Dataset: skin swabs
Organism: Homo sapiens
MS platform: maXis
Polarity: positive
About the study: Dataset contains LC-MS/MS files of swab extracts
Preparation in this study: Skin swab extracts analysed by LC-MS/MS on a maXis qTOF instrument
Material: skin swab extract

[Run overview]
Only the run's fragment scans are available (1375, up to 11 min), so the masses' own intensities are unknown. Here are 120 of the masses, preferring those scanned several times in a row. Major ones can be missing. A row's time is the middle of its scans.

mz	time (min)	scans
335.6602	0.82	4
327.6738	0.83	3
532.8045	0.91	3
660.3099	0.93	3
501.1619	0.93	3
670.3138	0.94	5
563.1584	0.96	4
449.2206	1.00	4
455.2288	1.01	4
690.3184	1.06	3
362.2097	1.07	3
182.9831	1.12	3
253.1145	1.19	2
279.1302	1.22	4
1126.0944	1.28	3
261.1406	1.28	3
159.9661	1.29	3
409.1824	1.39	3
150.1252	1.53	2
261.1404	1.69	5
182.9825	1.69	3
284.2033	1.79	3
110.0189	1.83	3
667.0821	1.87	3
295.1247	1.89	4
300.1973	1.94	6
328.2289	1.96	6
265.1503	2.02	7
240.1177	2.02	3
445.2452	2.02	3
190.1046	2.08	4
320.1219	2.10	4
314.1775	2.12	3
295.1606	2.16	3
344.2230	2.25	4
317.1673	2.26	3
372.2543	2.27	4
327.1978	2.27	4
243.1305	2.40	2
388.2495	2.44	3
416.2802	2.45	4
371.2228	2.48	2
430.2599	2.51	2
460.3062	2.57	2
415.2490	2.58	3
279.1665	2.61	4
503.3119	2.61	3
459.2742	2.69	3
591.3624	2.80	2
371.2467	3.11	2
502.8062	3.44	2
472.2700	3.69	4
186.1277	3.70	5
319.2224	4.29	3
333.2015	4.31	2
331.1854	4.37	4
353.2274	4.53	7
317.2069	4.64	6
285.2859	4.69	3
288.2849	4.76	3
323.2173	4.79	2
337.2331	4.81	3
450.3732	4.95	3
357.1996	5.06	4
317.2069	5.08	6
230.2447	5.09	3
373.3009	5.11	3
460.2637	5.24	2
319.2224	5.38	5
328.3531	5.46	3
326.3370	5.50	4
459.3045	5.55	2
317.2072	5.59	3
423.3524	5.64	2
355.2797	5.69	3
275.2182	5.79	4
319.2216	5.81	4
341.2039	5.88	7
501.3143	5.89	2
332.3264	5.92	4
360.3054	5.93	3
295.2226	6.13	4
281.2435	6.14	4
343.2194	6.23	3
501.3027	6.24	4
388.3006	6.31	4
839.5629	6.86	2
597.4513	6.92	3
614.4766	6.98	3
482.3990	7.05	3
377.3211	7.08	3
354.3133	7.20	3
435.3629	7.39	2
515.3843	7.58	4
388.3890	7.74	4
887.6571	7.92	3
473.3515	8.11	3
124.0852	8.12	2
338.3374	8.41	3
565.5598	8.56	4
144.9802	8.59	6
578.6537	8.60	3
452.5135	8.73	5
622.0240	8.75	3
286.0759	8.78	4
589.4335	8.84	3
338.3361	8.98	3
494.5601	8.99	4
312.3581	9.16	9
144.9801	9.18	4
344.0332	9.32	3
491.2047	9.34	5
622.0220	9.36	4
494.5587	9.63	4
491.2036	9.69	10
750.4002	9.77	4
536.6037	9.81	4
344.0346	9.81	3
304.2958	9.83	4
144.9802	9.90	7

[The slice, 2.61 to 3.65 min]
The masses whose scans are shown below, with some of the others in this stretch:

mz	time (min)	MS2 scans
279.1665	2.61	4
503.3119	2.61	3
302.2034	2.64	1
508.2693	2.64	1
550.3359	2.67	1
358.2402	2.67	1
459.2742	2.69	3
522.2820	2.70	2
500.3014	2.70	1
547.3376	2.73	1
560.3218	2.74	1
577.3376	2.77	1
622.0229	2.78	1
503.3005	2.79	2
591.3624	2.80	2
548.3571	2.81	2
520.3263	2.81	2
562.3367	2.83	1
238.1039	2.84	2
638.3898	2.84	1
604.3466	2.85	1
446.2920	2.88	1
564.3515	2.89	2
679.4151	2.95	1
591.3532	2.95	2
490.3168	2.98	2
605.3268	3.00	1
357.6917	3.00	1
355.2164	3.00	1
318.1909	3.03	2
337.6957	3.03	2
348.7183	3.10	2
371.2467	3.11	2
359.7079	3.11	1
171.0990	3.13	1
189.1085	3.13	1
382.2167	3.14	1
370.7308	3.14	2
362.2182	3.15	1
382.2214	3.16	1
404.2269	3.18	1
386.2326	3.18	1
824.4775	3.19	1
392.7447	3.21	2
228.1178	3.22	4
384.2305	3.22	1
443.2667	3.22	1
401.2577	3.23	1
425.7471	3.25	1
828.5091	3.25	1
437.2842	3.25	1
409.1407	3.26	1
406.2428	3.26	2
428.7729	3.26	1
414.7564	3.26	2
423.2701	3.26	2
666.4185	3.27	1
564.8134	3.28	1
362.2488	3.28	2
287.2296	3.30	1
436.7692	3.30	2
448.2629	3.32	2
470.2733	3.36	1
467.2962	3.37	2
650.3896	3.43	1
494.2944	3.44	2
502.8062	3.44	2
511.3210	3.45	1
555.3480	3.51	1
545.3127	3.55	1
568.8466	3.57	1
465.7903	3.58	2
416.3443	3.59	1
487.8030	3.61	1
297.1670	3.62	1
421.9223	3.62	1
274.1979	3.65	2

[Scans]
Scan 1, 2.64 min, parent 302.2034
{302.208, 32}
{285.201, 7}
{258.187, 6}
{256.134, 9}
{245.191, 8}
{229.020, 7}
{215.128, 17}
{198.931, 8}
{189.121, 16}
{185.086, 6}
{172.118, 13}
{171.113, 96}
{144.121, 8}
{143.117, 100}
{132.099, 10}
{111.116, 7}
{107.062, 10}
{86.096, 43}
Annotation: Likely formula C14H27N3O4 ([M+H]+, ion C14H28N3O4+).
Peaks: 86.096: C5H12N+ | 111.116: C8H15+ (C6H13N3O4 lost) | 143.117: C7H15N2O+ (C7H13NO3 lost) | 171.113: C8H15N2O2+ (C6H13NO2 lost) | 189.121: C8H17N2O3+ (C6H11NO lost) | 215.128: C11H19O4+ (C3H9N3 lost) | 302.208: C14H28N3O4+ precursor
Possible structures for C14H27N3O4 [M+H]+ (probability): CC(C)CC(N)C(=O)NCC(=O)NC(CC(C)C)C(=O)O 0.07 | Gly-Leu-Leu, CC(C)CC(NC(=O)C(CC(C)C)NC(=O)CN)C(=O)O 0.06 | Gly-Leu-Ile, CCC(C)C(NC(=O)C(CC(C)C)NC(=O)CN)C(=O)O 0.06 | Gly-Ile-Leu, CCC(C)C(NC(=O)CN)C(=O)NC(CC(C)C)C(=O)O 0.04 | Ala-Val-Leu, CC(C)CC(NC(=O)C(NC(=O)C(C)N)C(C)C)C(=O)O 0.03 | something else 0.74

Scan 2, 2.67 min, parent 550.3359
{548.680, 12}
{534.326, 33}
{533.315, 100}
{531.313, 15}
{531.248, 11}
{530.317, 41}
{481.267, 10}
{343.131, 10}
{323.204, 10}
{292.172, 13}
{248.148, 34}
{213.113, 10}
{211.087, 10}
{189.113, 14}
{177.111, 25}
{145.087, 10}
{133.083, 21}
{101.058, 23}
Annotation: Tentative composition C23H52NO13+. A better scan would help confirm this.
Peaks: 101.058: C5H9O2+ | 145.087: C7H13O3+ | 177.111: C8H17O4+ | 189.113: C9H17O4+ | 213.113: C11H17O4+ | 248.148: C11H22NO5+ | 533.315: C23H49O13+ (NH3 lost)

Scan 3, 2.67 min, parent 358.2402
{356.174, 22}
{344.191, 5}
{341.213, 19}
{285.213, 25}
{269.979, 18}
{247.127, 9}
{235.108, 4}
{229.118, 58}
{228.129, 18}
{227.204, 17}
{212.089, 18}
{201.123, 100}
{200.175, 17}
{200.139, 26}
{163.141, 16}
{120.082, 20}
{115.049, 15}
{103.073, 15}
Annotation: Mass differences fit NH3 to 341.213. Fragments with one fitting formula: 115.049 C4H7N2O2+.

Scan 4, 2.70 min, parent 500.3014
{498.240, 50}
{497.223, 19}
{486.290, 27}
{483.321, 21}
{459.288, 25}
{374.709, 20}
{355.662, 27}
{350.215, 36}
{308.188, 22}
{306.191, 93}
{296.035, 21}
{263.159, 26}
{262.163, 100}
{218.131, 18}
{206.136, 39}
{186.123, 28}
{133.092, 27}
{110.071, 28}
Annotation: Unassigned.

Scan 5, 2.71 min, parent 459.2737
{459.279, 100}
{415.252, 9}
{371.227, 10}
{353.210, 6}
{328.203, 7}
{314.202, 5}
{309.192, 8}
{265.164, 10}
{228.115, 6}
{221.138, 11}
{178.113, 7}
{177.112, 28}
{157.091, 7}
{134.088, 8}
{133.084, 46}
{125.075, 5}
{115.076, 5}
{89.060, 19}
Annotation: The ion is C20H43O11+. A better scan would help confirm this.
Peaks: 89.060: C4H9O2+ | 115.076: C6H11O2+ | 177.112: C8H17O4+ | 221.138: C10H21O5+ | 265.164: C12H25O6+ (C8H18O5 lost) | 309.192: C14H29O7+ (C6H14O4 lost) | 371.227: C16H35O9+ (C4H8O2 lost) | 415.252: C18H39O10+ (C2H4O lost) | 459.279: C20H43O11+ precursor

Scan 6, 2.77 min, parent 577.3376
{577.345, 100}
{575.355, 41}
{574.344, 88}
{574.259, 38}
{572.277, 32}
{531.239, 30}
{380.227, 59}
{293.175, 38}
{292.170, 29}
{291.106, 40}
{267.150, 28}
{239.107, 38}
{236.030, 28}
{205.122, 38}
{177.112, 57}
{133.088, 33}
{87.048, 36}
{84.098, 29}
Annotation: Not annotated.

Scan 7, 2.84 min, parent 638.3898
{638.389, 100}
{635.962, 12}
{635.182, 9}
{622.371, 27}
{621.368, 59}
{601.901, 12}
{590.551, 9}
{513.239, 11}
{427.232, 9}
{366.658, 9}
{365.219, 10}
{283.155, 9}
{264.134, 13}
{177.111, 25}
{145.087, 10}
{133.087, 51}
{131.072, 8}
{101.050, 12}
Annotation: Mass differences fit NH3 to 621.368. Candidate ion formulas, none certain: C34H56NO10+, score 0.08.

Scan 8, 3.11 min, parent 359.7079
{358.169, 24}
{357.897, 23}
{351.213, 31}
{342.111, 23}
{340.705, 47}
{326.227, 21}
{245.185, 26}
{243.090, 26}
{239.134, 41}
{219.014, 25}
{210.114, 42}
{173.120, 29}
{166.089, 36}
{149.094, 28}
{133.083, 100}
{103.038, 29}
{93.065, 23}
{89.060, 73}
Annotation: Fragments with one fitting formula: 103.038 C4H7O3+, 89.060 C4H9O2+.

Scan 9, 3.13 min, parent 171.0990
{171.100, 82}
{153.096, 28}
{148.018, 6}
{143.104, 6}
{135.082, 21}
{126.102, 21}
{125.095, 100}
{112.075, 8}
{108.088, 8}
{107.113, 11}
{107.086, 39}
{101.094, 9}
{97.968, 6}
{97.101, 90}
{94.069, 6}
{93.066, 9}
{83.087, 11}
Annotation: Unassigned.

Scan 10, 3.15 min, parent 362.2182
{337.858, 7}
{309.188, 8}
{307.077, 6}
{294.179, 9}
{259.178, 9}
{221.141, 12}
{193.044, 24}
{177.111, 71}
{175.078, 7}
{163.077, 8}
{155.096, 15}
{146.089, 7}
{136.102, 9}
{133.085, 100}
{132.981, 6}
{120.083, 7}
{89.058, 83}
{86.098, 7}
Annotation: Fragments with one fitting formula: 89.058 C4H9O2+, 86.098 C5H12N+.

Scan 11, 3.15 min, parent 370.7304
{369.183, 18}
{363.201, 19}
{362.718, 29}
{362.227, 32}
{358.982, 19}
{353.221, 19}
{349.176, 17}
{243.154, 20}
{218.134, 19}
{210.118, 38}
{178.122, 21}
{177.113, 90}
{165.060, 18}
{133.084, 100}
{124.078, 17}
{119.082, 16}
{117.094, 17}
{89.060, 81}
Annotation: Fragments with one fitting formula: 89.060 C4H9O2+.

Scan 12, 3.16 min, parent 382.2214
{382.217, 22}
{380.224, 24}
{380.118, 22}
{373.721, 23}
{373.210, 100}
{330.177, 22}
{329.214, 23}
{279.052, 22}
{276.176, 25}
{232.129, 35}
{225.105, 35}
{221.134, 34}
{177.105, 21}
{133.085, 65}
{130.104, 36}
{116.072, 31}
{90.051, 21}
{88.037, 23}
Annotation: Fragments with one fitting formula: 116.072 C5H10NO2+, 88.037 C3H6NO2+.

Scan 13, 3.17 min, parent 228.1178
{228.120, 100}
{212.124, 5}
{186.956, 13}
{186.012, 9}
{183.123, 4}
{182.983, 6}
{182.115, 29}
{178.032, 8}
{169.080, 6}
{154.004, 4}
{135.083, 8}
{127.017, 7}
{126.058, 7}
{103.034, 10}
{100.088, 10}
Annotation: Tentative composition C9H19NNaO4+. Another ion of the same compound would help confirm this.

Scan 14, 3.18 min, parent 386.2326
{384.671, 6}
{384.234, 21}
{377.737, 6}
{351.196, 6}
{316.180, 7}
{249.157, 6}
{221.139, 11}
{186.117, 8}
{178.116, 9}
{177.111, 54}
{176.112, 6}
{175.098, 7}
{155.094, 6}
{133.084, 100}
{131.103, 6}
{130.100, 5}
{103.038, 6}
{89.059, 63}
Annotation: Fragments with one fitting formula: 103.038 C4H7O3+, 89.059 C4H9O2+.

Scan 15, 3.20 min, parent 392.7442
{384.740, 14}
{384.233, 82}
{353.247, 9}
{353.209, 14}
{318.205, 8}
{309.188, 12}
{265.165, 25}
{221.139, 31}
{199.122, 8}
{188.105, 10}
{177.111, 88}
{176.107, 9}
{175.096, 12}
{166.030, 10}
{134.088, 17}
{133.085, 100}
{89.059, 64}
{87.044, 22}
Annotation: Fragments with one fitting formula: 89.059 C4H9O2+, 87.044 C4H7O2+.

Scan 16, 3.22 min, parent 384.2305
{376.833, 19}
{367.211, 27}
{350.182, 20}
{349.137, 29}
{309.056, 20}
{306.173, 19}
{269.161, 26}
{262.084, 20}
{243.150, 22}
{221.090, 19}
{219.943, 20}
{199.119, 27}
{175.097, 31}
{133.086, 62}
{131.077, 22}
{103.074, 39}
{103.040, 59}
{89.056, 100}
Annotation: Tentative composition C18H35NNaO6+. Another ion of the same compound would help confirm this.

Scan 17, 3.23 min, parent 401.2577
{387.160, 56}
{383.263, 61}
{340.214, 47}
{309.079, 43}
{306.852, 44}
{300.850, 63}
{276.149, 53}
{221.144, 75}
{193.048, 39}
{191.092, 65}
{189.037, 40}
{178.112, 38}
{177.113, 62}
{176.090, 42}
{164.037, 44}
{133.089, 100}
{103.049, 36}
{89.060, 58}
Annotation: Fragments with one fitting formula: 89.060 C4H9O2+.

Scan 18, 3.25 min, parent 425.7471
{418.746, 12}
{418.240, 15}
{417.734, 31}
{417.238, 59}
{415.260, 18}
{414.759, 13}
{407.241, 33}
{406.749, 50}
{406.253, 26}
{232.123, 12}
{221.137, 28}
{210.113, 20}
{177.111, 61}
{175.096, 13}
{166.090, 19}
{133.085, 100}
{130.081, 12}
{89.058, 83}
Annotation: Fragments with one fitting formula: 89.058 C4H9O2+.

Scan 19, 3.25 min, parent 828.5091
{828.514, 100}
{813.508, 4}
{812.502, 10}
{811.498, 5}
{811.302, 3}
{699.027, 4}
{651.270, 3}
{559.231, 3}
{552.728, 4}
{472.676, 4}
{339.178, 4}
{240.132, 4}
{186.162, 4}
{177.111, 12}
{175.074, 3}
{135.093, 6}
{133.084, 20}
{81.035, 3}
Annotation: Tentative composition C36H78NO19+. A better scan would help confirm this.

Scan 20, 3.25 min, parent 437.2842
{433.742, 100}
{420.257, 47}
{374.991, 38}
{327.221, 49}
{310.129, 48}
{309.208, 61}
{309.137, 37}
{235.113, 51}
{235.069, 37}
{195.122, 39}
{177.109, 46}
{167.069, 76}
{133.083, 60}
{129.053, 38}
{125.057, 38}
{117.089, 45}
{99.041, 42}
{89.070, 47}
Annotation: Mass differences fit NH3 to 420.257. Fragments with one fitting formula: 89.070 C3H9N2O+.

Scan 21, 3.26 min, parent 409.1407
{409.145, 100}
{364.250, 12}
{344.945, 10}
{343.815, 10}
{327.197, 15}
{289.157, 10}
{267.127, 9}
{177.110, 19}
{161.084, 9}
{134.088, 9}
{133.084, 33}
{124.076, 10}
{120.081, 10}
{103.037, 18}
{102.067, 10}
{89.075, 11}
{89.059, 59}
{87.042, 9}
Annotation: Fragments with one fitting formula: 89.059 C4H9O2+, 87.042 C4H7O2+. Candidate ion formulas, none certain: C20H20F3N2O4+, score 0.14.

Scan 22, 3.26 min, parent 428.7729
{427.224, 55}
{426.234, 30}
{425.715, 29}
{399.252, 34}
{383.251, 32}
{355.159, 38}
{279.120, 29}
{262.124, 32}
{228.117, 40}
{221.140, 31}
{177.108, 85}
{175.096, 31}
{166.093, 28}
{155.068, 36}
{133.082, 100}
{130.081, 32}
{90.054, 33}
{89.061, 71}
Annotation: Fragments with one fitting formula: 90.054 C3H8NO2+, 89.061 C4H9O2+.

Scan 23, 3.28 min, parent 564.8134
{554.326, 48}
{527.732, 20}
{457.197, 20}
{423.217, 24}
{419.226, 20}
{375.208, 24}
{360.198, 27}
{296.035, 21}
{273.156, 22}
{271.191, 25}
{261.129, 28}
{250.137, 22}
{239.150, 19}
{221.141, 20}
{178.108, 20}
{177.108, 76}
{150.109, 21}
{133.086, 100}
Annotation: Unassigned.

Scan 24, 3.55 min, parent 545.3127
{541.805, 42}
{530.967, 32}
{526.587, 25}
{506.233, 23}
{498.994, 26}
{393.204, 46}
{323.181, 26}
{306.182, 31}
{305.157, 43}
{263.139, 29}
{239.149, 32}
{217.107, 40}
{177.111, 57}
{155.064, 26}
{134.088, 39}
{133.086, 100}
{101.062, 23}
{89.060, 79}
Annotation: Fragments with one fitting formula: 89.060 C4H9O2+.

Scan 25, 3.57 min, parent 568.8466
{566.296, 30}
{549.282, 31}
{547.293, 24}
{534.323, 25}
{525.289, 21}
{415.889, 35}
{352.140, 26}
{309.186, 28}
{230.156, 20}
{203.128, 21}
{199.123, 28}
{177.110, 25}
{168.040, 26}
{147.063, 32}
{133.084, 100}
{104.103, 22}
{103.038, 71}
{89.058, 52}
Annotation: Fragments with one fitting formula: 103.038 C4H7O3+, 89.058 C4H9O2+.

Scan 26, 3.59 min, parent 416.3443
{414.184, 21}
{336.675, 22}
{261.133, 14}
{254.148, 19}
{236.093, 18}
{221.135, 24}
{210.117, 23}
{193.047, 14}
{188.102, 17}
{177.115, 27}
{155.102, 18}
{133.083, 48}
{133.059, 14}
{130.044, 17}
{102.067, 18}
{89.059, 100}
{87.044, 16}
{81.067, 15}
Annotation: Fragments with one fitting formula: 89.059 C4H9O2+, 87.044 C4H7O2+.

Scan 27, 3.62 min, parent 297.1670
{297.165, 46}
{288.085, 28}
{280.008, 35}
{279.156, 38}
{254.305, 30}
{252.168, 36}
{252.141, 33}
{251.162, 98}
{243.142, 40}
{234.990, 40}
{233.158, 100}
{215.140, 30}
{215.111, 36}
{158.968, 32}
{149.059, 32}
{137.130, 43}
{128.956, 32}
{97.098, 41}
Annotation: Tentative composition C16H25O5+. A better scan would help confirm this. Much of the strong signal is not assigned to this ion.

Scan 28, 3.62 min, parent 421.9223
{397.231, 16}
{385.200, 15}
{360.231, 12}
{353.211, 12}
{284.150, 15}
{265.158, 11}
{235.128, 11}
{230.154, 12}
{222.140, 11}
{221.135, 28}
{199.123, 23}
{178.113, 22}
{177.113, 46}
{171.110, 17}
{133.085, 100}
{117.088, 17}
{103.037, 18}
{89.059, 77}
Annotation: Fragments with one fitting formula: 103.037 C4H7O3+, 89.059 C4H9O2+.

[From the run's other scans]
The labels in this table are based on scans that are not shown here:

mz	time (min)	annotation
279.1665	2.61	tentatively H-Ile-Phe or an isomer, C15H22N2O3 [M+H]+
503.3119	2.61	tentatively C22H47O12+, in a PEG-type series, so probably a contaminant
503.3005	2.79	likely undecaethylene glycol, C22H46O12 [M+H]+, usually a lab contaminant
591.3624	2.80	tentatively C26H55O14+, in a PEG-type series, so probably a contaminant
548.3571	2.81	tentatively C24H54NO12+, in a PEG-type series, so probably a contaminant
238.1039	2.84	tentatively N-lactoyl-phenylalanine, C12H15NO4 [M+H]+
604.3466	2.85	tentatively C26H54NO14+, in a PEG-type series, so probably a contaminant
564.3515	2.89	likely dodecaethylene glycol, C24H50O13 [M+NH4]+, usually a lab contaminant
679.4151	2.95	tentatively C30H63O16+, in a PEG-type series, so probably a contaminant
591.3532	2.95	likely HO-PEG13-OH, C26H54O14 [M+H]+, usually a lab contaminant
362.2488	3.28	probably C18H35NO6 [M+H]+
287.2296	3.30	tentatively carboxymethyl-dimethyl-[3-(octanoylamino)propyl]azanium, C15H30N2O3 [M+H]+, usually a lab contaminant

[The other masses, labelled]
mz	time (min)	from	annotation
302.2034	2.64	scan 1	probably C14H27N3O4 [M+H]+
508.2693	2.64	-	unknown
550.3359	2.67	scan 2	tentatively C23H52NO13+
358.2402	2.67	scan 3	unknown
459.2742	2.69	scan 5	probably C20H43O11+, in a PEG-type series, so probably a contaminant
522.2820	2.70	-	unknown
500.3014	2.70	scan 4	unknown
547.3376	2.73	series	likely an ethoxylated polymer, one of a series with steps of C2H4O
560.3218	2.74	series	likely an ethoxylated polymer, one of a series with steps of C2H4O
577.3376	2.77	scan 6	unknown
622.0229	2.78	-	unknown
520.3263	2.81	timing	probably [M+NH4]+ of the molecule that gives 503.3005 (likely undecaethylene glycol), usually a lab contaminant
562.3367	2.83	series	likely an ethoxylated polymer, one of a series with steps of C2H4O
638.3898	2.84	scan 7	unknown
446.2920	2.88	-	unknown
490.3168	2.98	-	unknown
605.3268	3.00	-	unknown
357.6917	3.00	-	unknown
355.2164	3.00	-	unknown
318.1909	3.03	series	likely an ethoxylated polymer, one of a series with steps of C2H4O
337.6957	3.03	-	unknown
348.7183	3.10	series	likely an ethoxylated polymer, one of a series with steps of C2H4O
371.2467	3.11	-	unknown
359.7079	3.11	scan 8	unknown
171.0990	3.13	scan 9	unknown
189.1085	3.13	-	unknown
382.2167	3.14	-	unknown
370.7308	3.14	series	likely an ethoxylated polymer, one of a series with steps of C2H4O
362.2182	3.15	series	likely an ethoxylated polymer, one of a series with steps of C2H4O
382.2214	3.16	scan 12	unknown
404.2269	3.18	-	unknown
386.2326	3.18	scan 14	unknown
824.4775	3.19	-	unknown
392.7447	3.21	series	likely an ethoxylated polymer, one of a series with steps of C2H4O
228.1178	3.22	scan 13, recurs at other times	tentatively C9H19NNaO4+ (perhaps background, or a peak's tail)
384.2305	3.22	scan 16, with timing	probably [M+Na]+ of the molecule that gives 362.2488 (C18H35NO6)
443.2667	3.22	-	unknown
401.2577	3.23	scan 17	unknown
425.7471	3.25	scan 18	unknown
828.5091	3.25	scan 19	tentatively C36H78NO19+
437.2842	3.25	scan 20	unknown
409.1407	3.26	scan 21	unknown
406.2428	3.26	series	likely an ethoxylated polymer, one of a series with steps of C2H4O
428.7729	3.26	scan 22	unknown
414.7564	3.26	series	likely an ethoxylated polymer, one of a series with steps of C2H4O
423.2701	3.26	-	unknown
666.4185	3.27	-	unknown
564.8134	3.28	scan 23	unknown
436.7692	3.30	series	likely an ethoxylated polymer, one of a series with steps of C2H4O
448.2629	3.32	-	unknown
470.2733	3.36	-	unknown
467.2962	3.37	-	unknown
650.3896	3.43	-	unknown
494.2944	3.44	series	likely an ethoxylated polymer, one of a series with steps of C2H4O
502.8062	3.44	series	likely an ethoxylated polymer, one of a series with steps of C2H4O
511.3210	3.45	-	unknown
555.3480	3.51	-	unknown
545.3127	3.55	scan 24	unknown
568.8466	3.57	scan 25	unknown
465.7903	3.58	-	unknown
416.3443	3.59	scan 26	unknown
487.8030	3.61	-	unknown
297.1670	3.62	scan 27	tentatively C16H25O5+ (the spectrum may be mixed)
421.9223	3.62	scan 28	unknown
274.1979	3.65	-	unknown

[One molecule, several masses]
- At 2.79 min, 2 masses probably come from one molecule, likely undecaethylene glycol (C22H46O12), usually a lab contaminant: 503.3005 [M+H]+ and 520.3263 [M+NH4]+.
- At 3.28 min, 2 masses probably come from one molecule, C18H35NO6: 362.2488 [M+H]+ and 384.2305 [M+Na]+.